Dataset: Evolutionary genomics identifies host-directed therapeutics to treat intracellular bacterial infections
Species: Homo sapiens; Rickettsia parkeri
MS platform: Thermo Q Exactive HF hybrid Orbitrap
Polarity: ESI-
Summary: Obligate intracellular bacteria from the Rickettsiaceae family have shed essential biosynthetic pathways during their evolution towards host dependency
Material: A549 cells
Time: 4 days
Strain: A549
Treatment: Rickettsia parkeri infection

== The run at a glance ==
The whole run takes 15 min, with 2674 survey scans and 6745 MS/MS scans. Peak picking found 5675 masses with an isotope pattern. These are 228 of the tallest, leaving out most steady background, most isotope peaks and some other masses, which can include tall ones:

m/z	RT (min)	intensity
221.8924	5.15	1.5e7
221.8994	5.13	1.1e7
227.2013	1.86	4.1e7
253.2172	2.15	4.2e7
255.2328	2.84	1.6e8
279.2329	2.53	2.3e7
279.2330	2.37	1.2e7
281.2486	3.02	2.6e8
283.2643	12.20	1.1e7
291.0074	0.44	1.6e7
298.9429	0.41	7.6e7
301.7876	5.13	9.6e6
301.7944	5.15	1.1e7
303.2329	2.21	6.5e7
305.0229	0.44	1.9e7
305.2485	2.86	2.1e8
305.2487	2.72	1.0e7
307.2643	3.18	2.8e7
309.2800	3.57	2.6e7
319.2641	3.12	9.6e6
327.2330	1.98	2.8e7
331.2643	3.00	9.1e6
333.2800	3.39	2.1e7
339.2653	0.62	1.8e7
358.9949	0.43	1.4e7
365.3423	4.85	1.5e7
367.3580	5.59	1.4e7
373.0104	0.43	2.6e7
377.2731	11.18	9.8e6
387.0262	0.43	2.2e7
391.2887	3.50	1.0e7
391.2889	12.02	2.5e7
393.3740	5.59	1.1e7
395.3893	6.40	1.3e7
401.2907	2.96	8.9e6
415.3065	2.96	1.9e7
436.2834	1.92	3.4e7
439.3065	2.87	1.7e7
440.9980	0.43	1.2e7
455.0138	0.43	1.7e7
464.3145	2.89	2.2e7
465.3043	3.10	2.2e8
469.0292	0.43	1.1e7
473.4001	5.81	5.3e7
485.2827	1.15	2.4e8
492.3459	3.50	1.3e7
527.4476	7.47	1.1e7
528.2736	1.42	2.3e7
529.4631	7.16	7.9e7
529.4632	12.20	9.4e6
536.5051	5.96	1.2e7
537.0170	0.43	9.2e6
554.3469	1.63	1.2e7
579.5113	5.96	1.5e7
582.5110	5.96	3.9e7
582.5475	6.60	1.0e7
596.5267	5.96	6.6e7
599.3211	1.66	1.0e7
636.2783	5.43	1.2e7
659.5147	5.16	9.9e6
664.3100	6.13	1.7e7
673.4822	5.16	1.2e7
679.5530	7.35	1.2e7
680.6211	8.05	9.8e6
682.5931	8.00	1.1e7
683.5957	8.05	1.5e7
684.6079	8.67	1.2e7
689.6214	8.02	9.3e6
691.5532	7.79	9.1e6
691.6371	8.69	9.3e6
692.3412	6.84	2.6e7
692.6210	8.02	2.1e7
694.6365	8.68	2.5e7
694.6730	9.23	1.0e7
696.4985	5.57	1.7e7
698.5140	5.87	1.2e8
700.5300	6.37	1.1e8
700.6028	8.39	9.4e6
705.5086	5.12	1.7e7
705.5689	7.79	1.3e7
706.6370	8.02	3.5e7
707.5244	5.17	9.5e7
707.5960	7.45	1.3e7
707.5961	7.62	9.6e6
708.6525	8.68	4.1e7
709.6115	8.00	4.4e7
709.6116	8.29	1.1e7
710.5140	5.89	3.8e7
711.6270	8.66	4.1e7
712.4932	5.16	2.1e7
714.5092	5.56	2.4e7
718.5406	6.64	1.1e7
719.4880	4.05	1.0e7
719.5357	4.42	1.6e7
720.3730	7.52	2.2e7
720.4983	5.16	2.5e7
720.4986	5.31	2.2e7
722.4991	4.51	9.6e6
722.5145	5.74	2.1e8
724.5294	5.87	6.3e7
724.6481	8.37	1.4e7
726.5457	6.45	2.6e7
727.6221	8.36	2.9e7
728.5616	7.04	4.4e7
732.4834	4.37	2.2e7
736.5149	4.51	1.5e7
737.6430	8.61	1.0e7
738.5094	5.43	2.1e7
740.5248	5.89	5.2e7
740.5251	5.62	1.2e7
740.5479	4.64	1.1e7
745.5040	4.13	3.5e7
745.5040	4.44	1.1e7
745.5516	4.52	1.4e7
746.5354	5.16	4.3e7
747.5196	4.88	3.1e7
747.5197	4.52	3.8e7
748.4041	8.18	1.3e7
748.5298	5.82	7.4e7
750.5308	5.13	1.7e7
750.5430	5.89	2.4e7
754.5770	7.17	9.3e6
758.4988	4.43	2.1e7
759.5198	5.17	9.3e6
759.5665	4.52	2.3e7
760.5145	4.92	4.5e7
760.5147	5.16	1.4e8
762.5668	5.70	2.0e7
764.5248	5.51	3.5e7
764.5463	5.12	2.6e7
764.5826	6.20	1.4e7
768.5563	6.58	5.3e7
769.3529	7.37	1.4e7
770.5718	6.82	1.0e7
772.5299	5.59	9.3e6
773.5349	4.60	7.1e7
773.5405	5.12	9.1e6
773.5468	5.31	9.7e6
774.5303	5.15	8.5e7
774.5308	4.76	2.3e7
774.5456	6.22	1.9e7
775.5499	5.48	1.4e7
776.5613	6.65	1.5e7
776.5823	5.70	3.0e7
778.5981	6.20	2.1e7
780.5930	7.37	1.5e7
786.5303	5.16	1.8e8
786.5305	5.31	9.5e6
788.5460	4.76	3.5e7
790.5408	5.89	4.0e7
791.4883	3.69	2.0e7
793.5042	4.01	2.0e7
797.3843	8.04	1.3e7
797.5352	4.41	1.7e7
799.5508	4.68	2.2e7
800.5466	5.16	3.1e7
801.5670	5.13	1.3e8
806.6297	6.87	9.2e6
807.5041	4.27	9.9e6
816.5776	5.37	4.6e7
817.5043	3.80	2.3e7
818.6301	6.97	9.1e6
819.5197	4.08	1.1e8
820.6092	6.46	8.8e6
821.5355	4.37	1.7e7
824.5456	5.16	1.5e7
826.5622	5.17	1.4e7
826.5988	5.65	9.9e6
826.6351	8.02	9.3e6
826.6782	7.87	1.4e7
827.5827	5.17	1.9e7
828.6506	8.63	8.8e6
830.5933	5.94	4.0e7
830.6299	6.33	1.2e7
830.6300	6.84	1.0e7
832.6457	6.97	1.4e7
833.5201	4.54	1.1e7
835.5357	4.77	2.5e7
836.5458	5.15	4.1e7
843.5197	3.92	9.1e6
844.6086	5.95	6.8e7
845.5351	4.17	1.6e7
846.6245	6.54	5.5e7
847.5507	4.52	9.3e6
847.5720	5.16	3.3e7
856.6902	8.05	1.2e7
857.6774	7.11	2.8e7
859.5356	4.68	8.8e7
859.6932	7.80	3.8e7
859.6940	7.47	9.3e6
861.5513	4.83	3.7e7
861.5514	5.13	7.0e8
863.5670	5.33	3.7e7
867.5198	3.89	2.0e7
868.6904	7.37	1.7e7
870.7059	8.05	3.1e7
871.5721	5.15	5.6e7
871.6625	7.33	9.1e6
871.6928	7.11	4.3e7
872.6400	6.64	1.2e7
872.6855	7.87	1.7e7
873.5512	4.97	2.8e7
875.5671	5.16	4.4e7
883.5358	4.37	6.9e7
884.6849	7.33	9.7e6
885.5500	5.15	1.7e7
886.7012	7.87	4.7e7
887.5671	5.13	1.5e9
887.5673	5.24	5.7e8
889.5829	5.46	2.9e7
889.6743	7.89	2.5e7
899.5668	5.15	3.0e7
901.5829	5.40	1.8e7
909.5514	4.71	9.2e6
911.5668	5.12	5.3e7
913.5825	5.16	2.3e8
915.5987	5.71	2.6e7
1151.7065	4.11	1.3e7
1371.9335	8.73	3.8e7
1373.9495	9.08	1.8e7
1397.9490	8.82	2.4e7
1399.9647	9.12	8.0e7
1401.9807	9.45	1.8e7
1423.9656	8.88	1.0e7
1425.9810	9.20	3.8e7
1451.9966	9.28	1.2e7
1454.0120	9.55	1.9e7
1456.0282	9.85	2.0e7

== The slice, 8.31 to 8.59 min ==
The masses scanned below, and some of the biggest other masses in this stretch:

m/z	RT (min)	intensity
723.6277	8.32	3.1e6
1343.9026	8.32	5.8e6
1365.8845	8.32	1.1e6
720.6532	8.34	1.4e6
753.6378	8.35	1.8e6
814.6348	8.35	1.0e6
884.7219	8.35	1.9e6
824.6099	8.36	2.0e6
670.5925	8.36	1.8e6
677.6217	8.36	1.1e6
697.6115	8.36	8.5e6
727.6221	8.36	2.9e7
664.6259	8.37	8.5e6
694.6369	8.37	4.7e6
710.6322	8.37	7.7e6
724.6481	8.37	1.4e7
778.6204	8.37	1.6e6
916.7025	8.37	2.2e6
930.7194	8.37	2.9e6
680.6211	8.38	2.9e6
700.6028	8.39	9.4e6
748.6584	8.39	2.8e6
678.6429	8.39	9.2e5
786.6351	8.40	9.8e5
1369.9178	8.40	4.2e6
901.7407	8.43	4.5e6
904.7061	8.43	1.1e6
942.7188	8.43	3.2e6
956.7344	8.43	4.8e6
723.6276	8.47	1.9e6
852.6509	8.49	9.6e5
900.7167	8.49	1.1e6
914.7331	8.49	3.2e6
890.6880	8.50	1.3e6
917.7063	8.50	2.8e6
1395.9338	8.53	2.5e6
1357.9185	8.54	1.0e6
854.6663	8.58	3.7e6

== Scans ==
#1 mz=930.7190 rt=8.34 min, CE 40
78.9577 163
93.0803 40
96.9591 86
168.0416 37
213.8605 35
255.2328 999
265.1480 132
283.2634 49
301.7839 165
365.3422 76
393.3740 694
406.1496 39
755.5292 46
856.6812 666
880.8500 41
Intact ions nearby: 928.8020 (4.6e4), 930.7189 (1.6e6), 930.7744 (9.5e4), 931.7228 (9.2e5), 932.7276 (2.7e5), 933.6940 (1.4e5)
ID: [M+CH3COO]- of PC 16:0_26:1, C50H98NO8P (rule-based lipid annotation). Chain lengths come from the fragments; sn-positions and double-bond positions are open.
Peak assignments:
m/z 856.6812 C49H95NO8P-
m/z 393.3740 C26H49O2-
m/z 365.3422 C24H45O2-
m/z 283.2634 C18H35O2-
m/z 255.2328 C16H31O2-

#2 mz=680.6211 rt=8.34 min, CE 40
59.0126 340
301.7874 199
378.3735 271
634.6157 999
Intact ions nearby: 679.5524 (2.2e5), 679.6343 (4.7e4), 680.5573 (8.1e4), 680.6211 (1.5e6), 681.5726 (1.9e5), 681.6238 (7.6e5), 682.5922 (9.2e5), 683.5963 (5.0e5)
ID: Ion formula C42H82NO5-; adduct and structure open. Class: Sphingolipids.
Peak assignments:
m/z 634.6157 C41H80NO3-
m/z 378.3735 C25H48NO-

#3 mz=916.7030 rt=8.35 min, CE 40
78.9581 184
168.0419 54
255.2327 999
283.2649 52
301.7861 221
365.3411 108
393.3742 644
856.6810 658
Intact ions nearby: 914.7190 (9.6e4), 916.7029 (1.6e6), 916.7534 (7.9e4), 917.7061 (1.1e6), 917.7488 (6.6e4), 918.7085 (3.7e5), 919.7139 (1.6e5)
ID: Elutes with scan 1, and the two masses fit one molecule, C50H98NO8P, as [M+CH3COO]- there and [M+HCOO]- here. The fragments point to phosphatidylcholine: PC 16:0_26:1, C50H98NO8P, [M+HCOO]-.
Peak assignments:
m/z 856.6810 C49H95NO8P-
m/z 393.3742 C26H49O2-
m/z 283.2649 C18H35O2-
m/z 255.2327 C16H31O2-
m/z 78.9581 O3P-

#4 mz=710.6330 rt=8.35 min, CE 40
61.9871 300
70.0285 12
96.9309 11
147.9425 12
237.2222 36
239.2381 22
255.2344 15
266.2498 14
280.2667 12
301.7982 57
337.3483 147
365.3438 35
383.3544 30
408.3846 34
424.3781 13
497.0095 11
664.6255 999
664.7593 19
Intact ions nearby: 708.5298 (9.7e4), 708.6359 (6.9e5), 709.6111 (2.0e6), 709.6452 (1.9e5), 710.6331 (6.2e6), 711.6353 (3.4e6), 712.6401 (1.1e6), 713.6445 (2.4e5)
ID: Ion formula C43H84NO6-; adduct and structure open. Class: Organooxygen compounds.
Peak assignments:
m/z 664.6255 C42H82NO4-

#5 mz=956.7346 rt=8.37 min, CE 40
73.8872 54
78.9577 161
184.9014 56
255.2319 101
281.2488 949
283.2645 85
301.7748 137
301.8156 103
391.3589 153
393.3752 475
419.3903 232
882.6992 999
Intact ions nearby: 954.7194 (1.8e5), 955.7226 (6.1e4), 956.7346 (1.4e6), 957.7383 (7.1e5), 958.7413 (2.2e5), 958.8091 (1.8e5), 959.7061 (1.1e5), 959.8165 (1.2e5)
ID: PC 18:1_26:1, C52H100NO8P, [M+CH3COO]-; phosphatidylcholine by its class-specific fragments.
Peak assignments:
m/z 419.3903 C28H51O2-
m/z 391.3589 C26H47O2-
m/z 283.2645 C18H35O2-
m/z 281.2488 C18H33O2-
m/z 255.2319 C16H31O2-

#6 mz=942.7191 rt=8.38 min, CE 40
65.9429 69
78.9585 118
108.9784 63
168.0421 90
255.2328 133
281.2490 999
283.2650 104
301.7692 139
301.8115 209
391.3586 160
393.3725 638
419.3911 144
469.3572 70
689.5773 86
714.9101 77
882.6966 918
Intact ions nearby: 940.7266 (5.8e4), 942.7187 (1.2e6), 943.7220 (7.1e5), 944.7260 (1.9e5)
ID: Elutes with scan 5, and together they fit one molecule, C52H100NO8P, as [M+CH3COO]- there and [M+HCOO]- here. [M+HCOO]- of PC 18:1_26:1, C52H100NO8P (rule-based lipid annotation). Double-bond positions are not determined.
Peak assignments:
m/z 882.6966 C51H97NO8P-
m/z 393.3725 C26H49O2-
m/z 391.3586 C26H47O2-
m/z 281.2490 C18H33O2-
m/z 255.2328 C16H31O2-
m/z 168.0421 C4H11NO4P-
m/z 78.9585 O3P-

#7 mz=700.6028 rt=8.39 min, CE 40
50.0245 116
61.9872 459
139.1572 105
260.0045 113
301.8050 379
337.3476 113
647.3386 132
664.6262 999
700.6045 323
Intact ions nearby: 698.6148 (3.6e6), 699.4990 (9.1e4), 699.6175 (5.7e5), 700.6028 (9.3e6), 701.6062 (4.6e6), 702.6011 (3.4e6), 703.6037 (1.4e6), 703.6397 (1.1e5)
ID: Comes out with scan 4, and the two masses fit one molecule, C42H83NO4, as [M+HCOO]- there and [M+Cl]- here. That would make the ion C42H83ClNO4-.
Peak assignments:
m/z 700.6045 C42H83ClNO4- (precursor)
m/z 664.6262 C42H82NO4-
m/z 337.3476 C23H45O-

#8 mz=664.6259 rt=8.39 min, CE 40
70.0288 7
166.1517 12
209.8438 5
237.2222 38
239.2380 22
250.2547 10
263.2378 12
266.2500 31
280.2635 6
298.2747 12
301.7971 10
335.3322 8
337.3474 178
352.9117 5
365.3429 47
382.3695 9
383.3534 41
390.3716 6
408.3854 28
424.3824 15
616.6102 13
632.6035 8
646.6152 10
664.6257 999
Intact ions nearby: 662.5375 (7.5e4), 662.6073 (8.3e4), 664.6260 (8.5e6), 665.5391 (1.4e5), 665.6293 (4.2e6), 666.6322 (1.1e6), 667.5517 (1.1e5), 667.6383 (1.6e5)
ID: Elutes with scan 4, and the two masses fit one molecule, C42H83NO4, as [M+HCOO]- there and [M-H]- here. That would make the ion C42H82NO4-.
Peak assignments:
m/z 664.6257 C42H82NO4- (precursor)
m/z 646.6152 C42H80NO3-
m/z 408.3854 C26H50NO2-
m/z 383.3534 C24H47O3-
m/z 382.3695 C24H48NO2-
m/z 365.3429 C24H45O2-
m/z 337.3474 C23H45O-
m/z 335.3322 C23H43O-
m/z 298.2747 C18H36NO2-
m/z 263.2378 C18H31O-
m/z 250.2547 C17H32N-
m/z 239.2380 C16H31O-
m/z 237.2222 C16H29O-

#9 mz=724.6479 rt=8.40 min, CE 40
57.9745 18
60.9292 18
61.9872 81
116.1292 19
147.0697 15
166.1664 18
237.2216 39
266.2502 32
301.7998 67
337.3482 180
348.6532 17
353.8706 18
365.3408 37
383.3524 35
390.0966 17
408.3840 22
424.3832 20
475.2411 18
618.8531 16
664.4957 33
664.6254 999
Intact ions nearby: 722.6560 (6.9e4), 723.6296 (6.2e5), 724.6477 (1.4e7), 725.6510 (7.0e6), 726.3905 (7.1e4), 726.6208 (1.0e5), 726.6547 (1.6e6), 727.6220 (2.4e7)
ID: Elutes with scan 4, and the two masses fit one molecule, C42H83NO4, as [M+HCOO]- there and [M+CH3COO]- here. That would make the ion C44H86NO6-.
Peak assignments:
m/z 664.6254 C42H82NO4-
m/z 337.3482 C23H45O-

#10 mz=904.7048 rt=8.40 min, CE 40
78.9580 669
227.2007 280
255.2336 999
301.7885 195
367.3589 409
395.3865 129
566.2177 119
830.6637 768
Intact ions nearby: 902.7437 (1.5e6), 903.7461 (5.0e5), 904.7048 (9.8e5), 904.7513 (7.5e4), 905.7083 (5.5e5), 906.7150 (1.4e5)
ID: PC 16:0_24:0, C48H96NO8P, [M+CH3COO]-; phosphatidylcholine by its class-specific fragments.
Peak assignments:
m/z 830.6637 C47H93NO8P-
m/z 367.3589 C24H47O2-
m/z 255.2336 C16H31O2-
m/z 227.2007 C14H27O2-

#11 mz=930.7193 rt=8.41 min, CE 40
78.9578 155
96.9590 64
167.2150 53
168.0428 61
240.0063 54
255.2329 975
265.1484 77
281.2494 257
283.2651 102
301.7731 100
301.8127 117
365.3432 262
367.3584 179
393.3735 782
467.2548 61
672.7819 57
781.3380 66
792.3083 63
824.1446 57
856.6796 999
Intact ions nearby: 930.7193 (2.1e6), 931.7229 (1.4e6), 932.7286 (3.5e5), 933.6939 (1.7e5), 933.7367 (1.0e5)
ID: PC 16:0_26:1, C50H98NO8P, [M+CH3COO]-; phosphatidylcholine by its class-specific fragments.
Peak assignments:
m/z 856.6796 C49H95NO8P-
m/z 393.3735 C26H49O2-
m/z 367.3584 C24H47O2-
m/z 365.3432 C24H45O2-
m/z 255.2329 C16H31O2-
m/z 240.0063 C9H7NO5P-
m/z 168.0428 C4H11NO4P-

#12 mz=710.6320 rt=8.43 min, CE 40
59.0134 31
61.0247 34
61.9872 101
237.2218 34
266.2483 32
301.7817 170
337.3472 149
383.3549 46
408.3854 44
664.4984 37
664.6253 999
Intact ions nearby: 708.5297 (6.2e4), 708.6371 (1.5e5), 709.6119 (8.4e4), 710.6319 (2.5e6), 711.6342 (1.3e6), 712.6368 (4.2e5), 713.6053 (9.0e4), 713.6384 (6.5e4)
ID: Elutes with scan 9, and the two masses fit one molecule, C42H83NO4, as [M+CH3COO]- there and [M+HCOO]- here. The ion is then C43H84NO6-.
Peak assignments:
m/z 664.6253 C42H82NO4-
m/z 408.3854 C26H50NO2-
m/z 337.3472 C23H45O-

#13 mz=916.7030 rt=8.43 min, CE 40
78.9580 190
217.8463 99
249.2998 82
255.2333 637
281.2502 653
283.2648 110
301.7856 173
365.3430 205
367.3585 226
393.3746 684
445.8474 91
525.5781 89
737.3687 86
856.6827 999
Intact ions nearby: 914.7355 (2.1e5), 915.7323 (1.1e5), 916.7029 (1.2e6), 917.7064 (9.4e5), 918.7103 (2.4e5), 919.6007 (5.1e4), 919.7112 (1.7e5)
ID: Appears at about the same time as scan 1, and the two masses fit one molecule, C50H98NO8P, as [M+CH3COO]- there and [M+HCOO]- here. The fragments point to phosphatidylcholine: PC 16:0_26:1, C50H98NO8P, [M+HCOO]-.
Peak assignments:
m/z 393.3746 C26H49O2-
m/z 367.3585 C24H47O2-
m/z 365.3430 C24H45O2-
m/z 283.2648 C18H35O2-
m/z 255.2333 C16H31O2-
m/z 78.9580 O3P-

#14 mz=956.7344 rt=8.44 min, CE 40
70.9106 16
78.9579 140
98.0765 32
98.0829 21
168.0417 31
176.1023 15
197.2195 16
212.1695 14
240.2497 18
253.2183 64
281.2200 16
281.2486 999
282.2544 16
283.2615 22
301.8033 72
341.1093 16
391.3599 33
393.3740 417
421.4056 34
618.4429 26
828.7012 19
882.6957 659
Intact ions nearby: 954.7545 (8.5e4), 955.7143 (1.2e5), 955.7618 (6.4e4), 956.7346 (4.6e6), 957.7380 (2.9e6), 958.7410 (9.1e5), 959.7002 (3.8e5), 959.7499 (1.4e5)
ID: phosphatidylcholine; PC 18:1_26:1; C52H100NO8P; [M+CH3COO]-.
Peak assignments:
m/z 882.6957 C51H97NO8P-
m/z 393.3740 C26H49O2-
m/z 281.2486 C18H33O2-

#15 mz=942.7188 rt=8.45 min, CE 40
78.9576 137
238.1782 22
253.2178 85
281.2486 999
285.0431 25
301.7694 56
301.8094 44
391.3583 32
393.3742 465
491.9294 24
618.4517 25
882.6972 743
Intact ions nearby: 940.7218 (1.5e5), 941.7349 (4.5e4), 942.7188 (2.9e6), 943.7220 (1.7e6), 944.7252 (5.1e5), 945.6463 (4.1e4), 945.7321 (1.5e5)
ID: Comes out with scan 5, and together they fit one molecule, C52H100NO8P, as [M+CH3COO]- there and [M+HCOO]- here. Fragments are those of a phosphatidylcholine. Mass fits PC 18:1_26:1, C52H100NO8P, as [M+HCOO]-. Chain lengths come from the fragments; sn-positions and double-bond positions are open.
Peak assignments:
m/z 882.6972 C51H97NO8P-
m/z 393.3742 C26H49O2-
m/z 281.2486 C18H33O2-
m/z 253.2178 C16H29O2-

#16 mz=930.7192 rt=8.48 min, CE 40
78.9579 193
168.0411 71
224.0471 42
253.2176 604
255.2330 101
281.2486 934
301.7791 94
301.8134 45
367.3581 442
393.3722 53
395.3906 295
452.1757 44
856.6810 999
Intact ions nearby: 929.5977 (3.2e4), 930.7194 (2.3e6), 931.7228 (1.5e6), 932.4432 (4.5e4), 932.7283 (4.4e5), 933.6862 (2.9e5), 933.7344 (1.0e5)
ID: phosphatidylcholine; PC 42:1; C50H98NO8P; [M+CH3COO]-. Sum composition; the individual chains are not resolved.
Peak assignments:
m/z 856.6810 C49H95NO8P-
m/z 367.3581 C24H47O2-
m/z 281.2486 C18H33O2-
m/z 255.2330 C16H31O2-
m/z 253.2176 C16H29O2-
m/z 224.0471 C10H11NO3P-

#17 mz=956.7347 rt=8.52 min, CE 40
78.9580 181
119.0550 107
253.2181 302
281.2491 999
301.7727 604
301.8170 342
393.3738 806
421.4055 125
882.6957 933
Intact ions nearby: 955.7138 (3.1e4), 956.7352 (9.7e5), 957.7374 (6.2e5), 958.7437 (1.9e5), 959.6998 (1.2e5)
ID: Level 3: PC 18:1_26:1 | C52H100NO8P | [M+CH3COO]-.
Peak assignments:
m/z 882.6957 C51H97NO8P-
m/z 421.4055 C28H53O2-
m/z 393.3738 C26H49O2-
m/z 281.2491 C18H33O2-
m/z 78.9580 O3P-

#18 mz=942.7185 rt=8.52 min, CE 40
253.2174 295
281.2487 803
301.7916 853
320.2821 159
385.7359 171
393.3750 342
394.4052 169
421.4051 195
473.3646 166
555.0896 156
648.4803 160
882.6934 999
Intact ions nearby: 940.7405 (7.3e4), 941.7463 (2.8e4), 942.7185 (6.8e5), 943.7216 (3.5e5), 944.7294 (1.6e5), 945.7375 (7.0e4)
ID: Elutes with scan 5, and together they fit one molecule, C52H100NO8P, as [M+CH3COO]- there and [M+HCOO]- here. [M+HCOO]- of PC 18:1_26:1, C52H100NO8P (rule-based lipid annotation).
Peak assignments:
m/z 882.6934 C51H97NO8P-
m/z 421.4051 C28H53O2-
m/z 394.4052 C26H52NO-
m/z 281.2487 C18H33O2-
m/z 253.2174 C16H29O2-

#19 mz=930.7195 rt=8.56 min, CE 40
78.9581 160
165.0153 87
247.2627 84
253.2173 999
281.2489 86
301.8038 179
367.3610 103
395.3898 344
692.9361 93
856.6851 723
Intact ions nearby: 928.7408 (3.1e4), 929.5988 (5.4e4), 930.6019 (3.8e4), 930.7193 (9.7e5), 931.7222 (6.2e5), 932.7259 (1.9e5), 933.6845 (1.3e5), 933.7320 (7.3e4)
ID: Likely formula C50H98NO8P ([M+CH3COO]-, ion C52H101NO10P-). Class: Glycerophospholipids.
Peak assignments:
m/z 395.3898 C26H51O2-
m/z 281.2489 C18H33O2-
m/z 253.2173 C16H29O2-
m/z 78.9581 O3P-

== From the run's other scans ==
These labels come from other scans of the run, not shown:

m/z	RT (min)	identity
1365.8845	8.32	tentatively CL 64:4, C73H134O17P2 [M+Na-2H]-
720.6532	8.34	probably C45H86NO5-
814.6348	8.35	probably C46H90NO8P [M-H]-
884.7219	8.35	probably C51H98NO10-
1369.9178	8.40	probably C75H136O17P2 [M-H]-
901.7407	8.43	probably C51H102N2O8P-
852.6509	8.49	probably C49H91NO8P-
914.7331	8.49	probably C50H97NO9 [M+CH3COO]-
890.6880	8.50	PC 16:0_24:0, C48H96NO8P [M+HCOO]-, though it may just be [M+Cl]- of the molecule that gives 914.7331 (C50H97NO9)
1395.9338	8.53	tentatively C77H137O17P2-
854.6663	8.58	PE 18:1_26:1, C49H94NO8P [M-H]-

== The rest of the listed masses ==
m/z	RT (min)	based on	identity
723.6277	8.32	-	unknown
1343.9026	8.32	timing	probably [M-H]- of the molecule that gives 1365.8845 (tentatively CL 64:4)
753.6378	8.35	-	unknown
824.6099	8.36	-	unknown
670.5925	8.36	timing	probably [M+Cl]- of the molecule that gives 680.6211 (C41H81NO3)
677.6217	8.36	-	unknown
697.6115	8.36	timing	probably [M+NO3]- of the molecule that gives 680.6211 (C41H81NO3)
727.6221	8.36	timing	probably [M+NO3]- of the molecule that gives 724.6481 (C42H83NO4)
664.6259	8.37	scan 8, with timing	probably [M-H]- of the molecule that gives 724.6481 (C42H83NO4)
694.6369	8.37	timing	probably [M+CH3COO]- of the molecule that gives 680.6211 (C41H81NO3)
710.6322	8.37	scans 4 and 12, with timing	probably [M+HCOO]- of the molecule that gives 724.6481 (C42H83NO4)
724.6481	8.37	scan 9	probably C42H83NO4 [M+CH3COO]-
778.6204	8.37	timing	probably [M+CF3COO]- of the molecule that gives 724.6481 (C42H83NO4)
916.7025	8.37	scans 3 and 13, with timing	probably [M+HCOO]- of the molecule that gives 930.7194 (PC 16:0_26:1)
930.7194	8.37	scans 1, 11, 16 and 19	PC 16:0_26:1, C50H98NO8P [M+CH3COO]-
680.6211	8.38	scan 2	C42H82NO5-, which with 694.6369, 670.5925 and 697.6115 fits [M+HCOO]- of C41H81NO3
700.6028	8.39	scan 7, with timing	probably [M+Cl]- of the molecule that gives 724.6481 (C42H83NO4)
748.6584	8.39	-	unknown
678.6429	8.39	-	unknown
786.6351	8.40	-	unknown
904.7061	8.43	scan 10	PC 16:0_24:0, C48H96NO8P [M+CH3COO]-
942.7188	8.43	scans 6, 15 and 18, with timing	probably [M+HCOO]- of the molecule that gives 956.7344 (PC 18:1_26:1)
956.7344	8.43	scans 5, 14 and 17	PC 18:1_26:1, C52H100NO8P [M+CH3COO]-
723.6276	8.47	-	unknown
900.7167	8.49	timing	probably [M+HCOO]- of the molecule that gives 914.7331 (C50H97NO9)
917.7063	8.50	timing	probably [M+NO3]- of the molecule that gives 914.7331 (C50H97NO9)
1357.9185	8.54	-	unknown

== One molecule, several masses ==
- At 8.32 min, 2 masses probably come from one molecule, tentatively CL 64:4 (C73H134O17P2): 1365.8845 [M+Na-2H]- and 1343.9026 [M-H]-.
- At 8.37 min, 2 masses probably come from one molecule, PC 16:0_26:1 (C50H98NO8P): 930.7194 [M+CH3COO]- and 916.7025 [M+HCOO]-.
- At 8.37 min, 6 masses probably come from one molecule, C42H83NO4: 724.6481 [M+CH3COO]-, 664.6259 [M-H]-, 710.6322 [M+HCOO]-, 700.6028 [M+Cl]-, 727.6221 [M+NO3]- and 778.6204 [M+CF3COO]-.
- At 8.38 min, 4 masses probably come from one molecule, C41H81NO3: 680.6211 [M+HCOO]-, 694.6369 [M+CH3COO]-, 670.5925 [M+Cl]- and 697.6115 [M+NO3]-.
- At 8.43 min, 2 masses probably come from one molecule, PC 18:1_26:1 (C52H100NO8P): 956.7344 [M+CH3COO]- and 942.7188 [M+HCOO]-.
- At 8.49 min, 3 masses probably come from one molecule, C50H97NO9: 914.7331 [M+CH3COO]-, 900.7167 [M+HCOO]- and 917.7063 [M+NO3]-.